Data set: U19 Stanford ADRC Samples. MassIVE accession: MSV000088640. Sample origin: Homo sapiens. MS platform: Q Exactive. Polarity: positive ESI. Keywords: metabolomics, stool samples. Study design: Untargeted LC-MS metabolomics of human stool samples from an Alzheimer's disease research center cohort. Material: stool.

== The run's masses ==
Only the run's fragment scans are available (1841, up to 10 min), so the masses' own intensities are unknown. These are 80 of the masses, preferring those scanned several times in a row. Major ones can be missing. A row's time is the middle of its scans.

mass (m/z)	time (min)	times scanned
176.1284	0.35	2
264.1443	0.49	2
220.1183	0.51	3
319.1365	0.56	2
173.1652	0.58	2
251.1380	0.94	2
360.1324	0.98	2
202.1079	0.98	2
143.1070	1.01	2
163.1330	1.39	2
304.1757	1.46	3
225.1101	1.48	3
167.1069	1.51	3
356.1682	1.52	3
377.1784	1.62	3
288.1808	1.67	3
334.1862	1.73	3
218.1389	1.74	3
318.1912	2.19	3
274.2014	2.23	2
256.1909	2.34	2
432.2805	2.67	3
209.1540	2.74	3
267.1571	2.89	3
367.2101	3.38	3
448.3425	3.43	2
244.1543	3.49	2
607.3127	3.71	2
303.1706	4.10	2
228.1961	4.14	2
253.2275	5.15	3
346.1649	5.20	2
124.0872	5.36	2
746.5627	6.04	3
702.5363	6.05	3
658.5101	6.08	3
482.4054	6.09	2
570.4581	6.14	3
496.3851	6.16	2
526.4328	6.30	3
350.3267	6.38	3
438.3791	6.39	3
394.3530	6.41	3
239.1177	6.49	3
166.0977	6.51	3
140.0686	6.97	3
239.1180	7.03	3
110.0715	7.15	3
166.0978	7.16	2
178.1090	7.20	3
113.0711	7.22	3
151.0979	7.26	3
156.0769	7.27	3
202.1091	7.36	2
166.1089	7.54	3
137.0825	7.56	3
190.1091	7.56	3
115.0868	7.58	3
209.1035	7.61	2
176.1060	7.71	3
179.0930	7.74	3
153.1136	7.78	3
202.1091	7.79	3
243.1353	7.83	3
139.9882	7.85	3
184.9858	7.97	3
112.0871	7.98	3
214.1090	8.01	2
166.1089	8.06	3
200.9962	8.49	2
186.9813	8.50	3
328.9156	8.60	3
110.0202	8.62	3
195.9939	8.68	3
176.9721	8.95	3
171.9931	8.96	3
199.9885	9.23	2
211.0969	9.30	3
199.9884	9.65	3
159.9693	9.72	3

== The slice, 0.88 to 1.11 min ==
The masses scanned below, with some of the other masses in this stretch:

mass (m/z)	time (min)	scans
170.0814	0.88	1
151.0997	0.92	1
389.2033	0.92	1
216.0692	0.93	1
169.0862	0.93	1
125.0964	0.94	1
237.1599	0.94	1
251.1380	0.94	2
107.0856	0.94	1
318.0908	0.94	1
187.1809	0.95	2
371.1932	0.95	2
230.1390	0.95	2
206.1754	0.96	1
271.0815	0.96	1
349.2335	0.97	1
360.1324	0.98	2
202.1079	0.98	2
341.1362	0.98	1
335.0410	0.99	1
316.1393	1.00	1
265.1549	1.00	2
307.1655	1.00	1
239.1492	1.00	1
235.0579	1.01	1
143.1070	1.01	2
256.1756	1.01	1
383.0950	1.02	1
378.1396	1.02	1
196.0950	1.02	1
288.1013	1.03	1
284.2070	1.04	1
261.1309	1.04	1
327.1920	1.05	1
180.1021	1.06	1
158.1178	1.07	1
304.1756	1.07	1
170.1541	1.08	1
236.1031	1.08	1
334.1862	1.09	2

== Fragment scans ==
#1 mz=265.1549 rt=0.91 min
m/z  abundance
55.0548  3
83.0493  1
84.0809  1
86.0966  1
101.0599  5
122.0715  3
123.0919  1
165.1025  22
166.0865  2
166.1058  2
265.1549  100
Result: Composition C14H21N2O3+; not identified further.
Fragment ions:
  m/z 55.0548 C4H7+
  m/z 83.0493 C5H7O+
  m/z 84.0809 C5H10N+
  m/z 86.0966 C5H12N+
  m/z 101.0599 C5H9O2+
  m/z 123.0919 C7H11N2+
  m/z 165.1025 C9H13N2O+
  m/z 166.0865 C9H12NO2+ (C5H9NO lost)
  m/z 265.1549 C14H21N2O3+ (precursor)

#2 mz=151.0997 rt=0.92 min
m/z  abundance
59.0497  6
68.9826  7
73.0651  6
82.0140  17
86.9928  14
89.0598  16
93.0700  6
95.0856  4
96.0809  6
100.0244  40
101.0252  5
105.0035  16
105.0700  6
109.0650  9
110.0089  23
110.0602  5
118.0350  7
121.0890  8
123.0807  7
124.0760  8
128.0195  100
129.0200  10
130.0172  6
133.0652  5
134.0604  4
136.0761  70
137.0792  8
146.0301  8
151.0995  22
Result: Low-mass fragments fit 136.0761 C8H10NO+, 124.0760 C7H10NO+, 123.0807 C8H11O+, 110.0602 C6H8NO+, 109.0650 C7H9O+, 105.0700 C8H9+, 96.0809 C6H10N+, 93.0700 C7H9+. Often a marker: 136.0761 (tyrosine immonium); isomers are possible.

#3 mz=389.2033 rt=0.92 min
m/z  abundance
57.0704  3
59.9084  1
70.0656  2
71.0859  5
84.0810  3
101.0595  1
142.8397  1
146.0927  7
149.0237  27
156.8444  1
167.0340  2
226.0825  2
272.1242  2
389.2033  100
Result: C16H29N4O7+; most likely C16H28N4O7 as [M+H]+. No structure assigned. A better scan would help confirm this.
Fragment ions:
  m/z 57.0704 C4H9+
  m/z 70.0656 C4H8N+
  m/z 71.0859 C5H11+
  m/z 84.0810 C5H10N+
  m/z 101.0595 C5H9O2+
  m/z 146.0927 C5H12N3O2+
  m/z 149.0237 C8H5O3+
  m/z 167.0340 C8H7O4+
  m/z 226.0825 C9H12N3O4+
  m/z 272.1242 C11H18N3O5+
  m/z 389.2033 C16H29N4O7+ (precursor)
Possible structures for C16H28N4O7 [M+H]+ (probability):
  Glu-Gln-Leu, CC(C)CC(NC(=O)C(CCC(N)=O)NC(=O)C(N)CCC(=O)O)C(=O)O 16%
  Gln-Glu-Leu, CC(C)CC(NC(=O)C(CCC(=O)O)NC(=O)C(N)CCC(N)=O)C(=O)O 6%
  Glu-Gln-Ile, CCC(C)C(NC(=O)C(CCC(N)=O)NC(=O)C(N)CCC(=O)O)C(=O)O 3%
  other 75%

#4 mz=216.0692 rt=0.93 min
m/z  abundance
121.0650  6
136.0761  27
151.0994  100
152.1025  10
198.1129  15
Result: C9H14NO3S+; most likely C9H13NO3S as [M+H]+. No structure assigned.
Fragment ions:
  m/z 121.0650 C8H9O+ (CH5NO2S lost)
  m/z 136.0761 C8H10NO+ (CH4O2S lost)
  m/z 151.0994 C9H13NO+•
Possible structures for C9H13NO3S [M+H]+ (probability):
  (4-methoxy-3,5-dimethyl-2-pyridinyl)methanesulfinic acid, COc1c(C)cnc(CS(=O)O)c1C 10%
  other 90%

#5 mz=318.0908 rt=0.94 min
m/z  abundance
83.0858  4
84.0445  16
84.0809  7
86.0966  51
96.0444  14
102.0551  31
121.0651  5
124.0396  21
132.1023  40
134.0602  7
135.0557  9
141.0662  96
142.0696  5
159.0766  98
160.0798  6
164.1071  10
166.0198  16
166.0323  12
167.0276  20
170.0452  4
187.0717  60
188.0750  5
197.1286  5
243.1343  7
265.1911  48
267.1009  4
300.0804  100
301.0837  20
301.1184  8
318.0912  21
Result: C15H16N3O3S+; most likely C15H15N3O3S as [M+H]+. No structure assigned.
Fragment ions:
  m/z 83.0858 C6H11+
  m/z 84.0445 C4H6NO+
  m/z 84.0809 C5H10N+
  m/z 96.0444 C5H6NO+
  m/z 102.0551 C4H8NO2+
  m/z 121.0651 C8H9O+
  m/z 124.0396 C6H6NO2+
  m/z 134.0602 C8H8NO+
  m/z 135.0557 C7H7N2O+
  m/z 141.0662 C6H9N2O2+
  m/z 159.0766 C6H11N2O3+
  m/z 166.0198 C7H6N2OS+•
  m/z 166.0323 C8H8NOS+
  m/z 167.0276 C7H7N2OS+
  m/z 300.0804 C15H14N3O2S+ (H2O lost)
  m/z 318.0912 C15H16N3O3S+ (precursor)

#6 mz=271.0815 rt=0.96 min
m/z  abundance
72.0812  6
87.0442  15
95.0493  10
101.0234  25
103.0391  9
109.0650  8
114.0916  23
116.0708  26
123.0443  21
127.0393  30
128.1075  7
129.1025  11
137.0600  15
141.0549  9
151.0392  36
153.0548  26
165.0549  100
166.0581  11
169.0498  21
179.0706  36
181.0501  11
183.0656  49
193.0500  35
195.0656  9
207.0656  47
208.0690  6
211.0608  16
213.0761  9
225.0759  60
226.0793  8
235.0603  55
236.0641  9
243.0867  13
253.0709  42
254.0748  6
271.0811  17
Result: C12H15O7+ fits the precursor's mass; [M+H]+ of C12H14O7. Structure not assigned.
Fragment ions:
  m/z 87.0442 C4H7O2+
  m/z 95.0493 C6H7O+
  m/z 101.0234 C4H5O3+
  m/z 103.0391 C4H7O3+
  m/z 109.0650 C7H9O+
  m/z 123.0443 C7H7O2+
  m/z 127.0393 C6H7O3+
  m/z 137.0600 C8H9O2+
  m/z 141.0549 C7H9O3+
  m/z 151.0392 C8H7O3+
  m/z 153.0548 C8H9O3+
  m/z 165.0549 C9H9O3+
  m/z 169.0498 C8H9O4+
  m/z 179.0706 C10H11O3+ (C2H4O4 lost)
  m/z 181.0501 C9H9O4+ (C3H6O3 lost)
  m/z 183.0656 C9H11O4+ (C3H4O3 lost)
  m/z 193.0500 C10H9O4+ (C2H6O3 lost)
  m/z 195.0656 C10H11O4+ (C2H4O3 lost)
  m/z 207.0656 C11H11O4+ (CH2O2 + H2O lost)
  m/z 211.0608 C10H11O5+ (C2H4O2 lost)
  m/z 213.0761 C10H13O5+ (C2H2O2 lost)
  m/z 225.0759 C11H13O5+ (CH2O2 lost)
  m/z 235.0603 C12H11O5+ (2 H2O lost)
  m/z 243.0867 C11H15O6+ (CO lost)
  m/z 253.0709 C12H13O6+ (H2O lost)
  m/z 271.0811 C12H15O7+ (precursor)

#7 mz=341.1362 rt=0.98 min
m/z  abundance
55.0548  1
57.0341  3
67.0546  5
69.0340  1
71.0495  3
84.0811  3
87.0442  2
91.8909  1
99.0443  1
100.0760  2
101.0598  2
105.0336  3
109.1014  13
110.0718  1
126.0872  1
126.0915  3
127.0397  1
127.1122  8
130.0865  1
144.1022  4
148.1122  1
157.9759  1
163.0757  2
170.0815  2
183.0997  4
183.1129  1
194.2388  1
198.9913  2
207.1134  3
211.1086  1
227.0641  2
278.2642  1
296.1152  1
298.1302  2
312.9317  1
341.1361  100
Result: Precursor loses HNCO to 298.1302. Low-mass fragments fit 170.0815 C8H12NO3+, 148.1122 C10H14N+, 144.1022 C7H14NO2+, 130.0865 C6H12NO2+, 127.1122 C8H15O+, 127.0397 C6H7O3+, 126.0915 C7H12NO+, 110.0718 C5H8N3+, 109.1014 C8H13+, 101.0598 C5H9O2+, 100.0760 C5H10NO+, 99.0443 C5H7O2+, 87.0442 C4H7O2+, 84.0811 C5H10N+, 71.0495 C4H7O+, 69.0340 C4H5O+, 67.0546 C5H7+, 57.0341 C3H5O+, 55.0548 C4H7+. Often a marker: 84.0811 (lysine or pipecolate immonium); isomers are possible. Tentative formulas, best first: C16H17N6O3+, score 0.25.

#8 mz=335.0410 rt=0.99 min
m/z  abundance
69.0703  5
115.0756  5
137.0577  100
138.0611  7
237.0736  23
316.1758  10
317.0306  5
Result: C10H16NaO9S+; most likely C10H16O9S as [M+Na]+. No structure assigned.
Fragment ions:
  m/z 69.0703 C5H9+
  m/z 115.0756 C6H11O2+
  m/z 137.0577 C6H10NaO2+
  m/z 237.0736 C10H14NaO5+ (H2O4S lost)
  m/z 317.0306 C10H14NaO8S+ (H2O lost)

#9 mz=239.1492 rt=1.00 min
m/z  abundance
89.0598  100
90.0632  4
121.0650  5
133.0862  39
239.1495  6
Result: Composition C10H23O6+; not identified further. Class: Organooxygen compounds. Possibly formed in the source.
Fragment ions:
  m/z 89.0598 C4H9O2+
  m/z 121.0650 C8H9O+
  m/z 133.0862 C6H13O3+
  m/z 239.1495 C10H23O6+ (precursor)

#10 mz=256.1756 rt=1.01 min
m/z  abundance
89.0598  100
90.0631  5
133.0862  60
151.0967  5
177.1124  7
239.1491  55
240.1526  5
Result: Best structure, with high confidence: pentaethylene glycol, OCCOCCOCCOCCOCCO (C10H22O6, [M+NH4]+). Class: Organooxygen compounds.
Fragment ions:
  m/z 89.0598 C4H9O2+
  m/z 133.0862 C6H13O3+
  m/z 151.0967 C6H15O4+
  m/z 177.1124 C8H17O4+
  m/z 239.1491 C10H23O6+ (NH3 lost)
Possible structures for C10H22O6 [M+NH4]+ (probability):
  pentaethylene glycol, OCCOCCOCCOCCOCCO 91%
  other 9%

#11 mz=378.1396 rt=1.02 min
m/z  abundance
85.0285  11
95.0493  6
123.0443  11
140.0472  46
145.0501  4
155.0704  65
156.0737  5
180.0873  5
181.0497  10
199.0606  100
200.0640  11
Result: Glucosyringic acid, COc1cc(C(=O)O)cc(OC)c1OC1OC(CO)C(O)C(O)C1O or a close isomer (C15H20O10, [M+NH4]+). Class: Tannins.
Fragment ions:
  m/z 85.0285 C4H5O2+
  m/z 95.0493 C6H7O+
  m/z 123.0443 C7H7O2+
  m/z 140.0472 C7H8O3+•
  m/z 145.0501 C6H9O4+
  m/z 155.0704 C8H11O3+
  m/z 180.0873 C6H14NO5+
  m/z 181.0497 C9H9O4+
  m/z 199.0606 C9H11O5+
Possible structures for C15H20O10 [M+NH4]+ (probability):
  Glucosyringic acid, COc1cc(C(=O)O)cc(OC)c1OC1OC(CO)C(O)C(O)C1O 40%
  Benzoic acid + 1O, 2MeO, O-Hex, COc1cc(C(=O)OC2OC(CO)C(O)C(O)C2O)cc(OC)c1O 12%
  other 48%

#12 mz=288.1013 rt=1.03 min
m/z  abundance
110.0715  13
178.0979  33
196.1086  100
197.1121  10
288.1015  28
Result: Low-mass fragments fit 110.0715 C5H8N3+. Tentative formulas, best first: C11H18N3O4S+, score 0.47.

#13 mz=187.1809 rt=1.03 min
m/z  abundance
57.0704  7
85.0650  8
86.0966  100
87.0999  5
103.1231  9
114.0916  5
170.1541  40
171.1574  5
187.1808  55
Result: Composition C10H23N2O+; not identified further.
Fragment ions:
  m/z 57.0704 C4H9+
  m/z 85.0650 C5H9O+
  m/z 86.0966 C5H12N+
  m/z 103.1231 C5H15N2+ (C5H8O lost)
  m/z 114.0916 C6H12NO+ (C4H11N lost)
  m/z 170.1541 C10H20NO+ (NH3 lost)
  m/z 187.1808 C10H23N2O+ (precursor)

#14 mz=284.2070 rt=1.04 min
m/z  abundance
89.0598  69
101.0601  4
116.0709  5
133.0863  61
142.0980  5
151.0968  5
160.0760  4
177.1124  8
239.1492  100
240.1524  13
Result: [M+NH4]+ of C12H26O6; best candidate, uncertain: 3,6,9,12,15-Pentaoxaheptadecan-1-ol, CCOCCOCCOCCOCCOCCO. Class: Organooxygen compounds.
Fragment ions:
  m/z 89.0598 C4H9O2+
  m/z 101.0601 C5H9O2+
  m/z 133.0863 C6H13O3+
  m/z 151.0968 C6H15O4+
  m/z 239.1492 C10H23O6+ (C2H7N lost)
Possible structures for C12H26O6 [M+NH4]+ (probability):
  3,6,9,12,15-Pentaoxaheptadecan-1-ol, CCOCCOCCOCCOCCOCCO 53%
  other 47%

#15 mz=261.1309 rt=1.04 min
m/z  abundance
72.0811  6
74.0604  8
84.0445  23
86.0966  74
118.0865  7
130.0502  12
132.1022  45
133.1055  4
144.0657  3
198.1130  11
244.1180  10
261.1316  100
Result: Comes out with scan 10, and the two masses fit one molecule, C10H22O6, as [M+NH4]+ there and [M+Na]+ here. From this scan alone: Low-mass fragments fit 132.1022 C6H14NO2+, 118.0865 C5H12NO2+, 86.0966 C5H12N+, 84.0445 C4H6NO+, 74.0604 C3H8NO+, 72.0811 C4H10N+. Often a marker: 86.0966 (leucine or isoleucine immonium), 84.0445 (glutamate or glutamine fragment); isomers are possible.

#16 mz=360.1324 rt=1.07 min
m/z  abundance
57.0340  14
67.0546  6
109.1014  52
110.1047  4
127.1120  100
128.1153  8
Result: C12H26NO9S+; most likely C12H22O9S as [M+NH4]+. No structure assigned. Another ion of the same compound would help confirm this.
Fragment ions:
  m/z 57.0340 C3H5O+
  m/z 67.0546 C5H7+
  m/z 109.1014 C8H13+
  m/z 127.1120 C8H15O+

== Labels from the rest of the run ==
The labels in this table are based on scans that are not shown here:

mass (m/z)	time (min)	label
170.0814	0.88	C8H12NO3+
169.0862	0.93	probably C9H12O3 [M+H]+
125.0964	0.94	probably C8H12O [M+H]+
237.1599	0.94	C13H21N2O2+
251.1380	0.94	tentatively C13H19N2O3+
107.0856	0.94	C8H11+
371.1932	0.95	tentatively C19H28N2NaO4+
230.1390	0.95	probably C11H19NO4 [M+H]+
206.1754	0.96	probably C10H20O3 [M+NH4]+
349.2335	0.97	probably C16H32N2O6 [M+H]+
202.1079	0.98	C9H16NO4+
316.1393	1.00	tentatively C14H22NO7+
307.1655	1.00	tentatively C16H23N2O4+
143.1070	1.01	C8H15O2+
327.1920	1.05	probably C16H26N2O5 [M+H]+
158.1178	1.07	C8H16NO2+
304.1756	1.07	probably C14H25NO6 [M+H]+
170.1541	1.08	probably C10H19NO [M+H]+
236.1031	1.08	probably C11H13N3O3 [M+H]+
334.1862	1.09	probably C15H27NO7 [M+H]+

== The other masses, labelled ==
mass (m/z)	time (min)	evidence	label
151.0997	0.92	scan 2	unknown
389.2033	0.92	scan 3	probably C16H28N4O7 [M+H]+
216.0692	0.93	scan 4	probably C9H13NO3S [M+H]+
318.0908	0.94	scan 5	probably C15H15N3O3S [M+H]+
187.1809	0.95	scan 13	C10H23N2O+
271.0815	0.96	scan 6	probably C12H14O7 [M+H]+
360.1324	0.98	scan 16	probably C12H22O9S [M+NH4]+
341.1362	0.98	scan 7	unknown
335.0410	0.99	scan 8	probably C10H16O9S [M+Na]+
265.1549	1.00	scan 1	C14H21N2O3+
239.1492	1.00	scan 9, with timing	probably [M+H]+ of the molecule that gives 256.1756 (pentaethylene glycol), usually a lab contaminant
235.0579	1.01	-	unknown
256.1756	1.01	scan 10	pentaethylene glycol, C10H22O6 [M+NH4]+, usually a lab contaminant
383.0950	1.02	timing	probably [M+Na]+ of the molecule that gives 378.1396 (Glucosyringic acid or an isomer)
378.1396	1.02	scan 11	Glucosyringic acid or an isomer, C15H20O10 [M+NH4]+
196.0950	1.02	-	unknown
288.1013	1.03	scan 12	unknown
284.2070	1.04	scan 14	tentatively 3,6,9,12,15-Pentaoxaheptadecan-1-ol, C12H26O6 [M+NH4]+, usually a lab contaminant
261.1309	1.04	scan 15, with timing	probably [M+Na]+ of the molecule that gives 256.1756 (pentaethylene glycol), usually a lab contaminant
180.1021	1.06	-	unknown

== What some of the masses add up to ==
- At 1.01 min, 3 masses probably come from one molecule, pentaethylene glycol (C10H22O6), usually a lab contaminant: 256.1756 [M+NH4]+, 239.1492 [M+H]+ and 261.1309 [M+Na]+.
- At 1.02 min, 2 masses probably come from one molecule, Glucosyringic acid or an isomer (C15H20O10): 378.1396 [M+NH4]+ and 383.0950 [M+Na]+.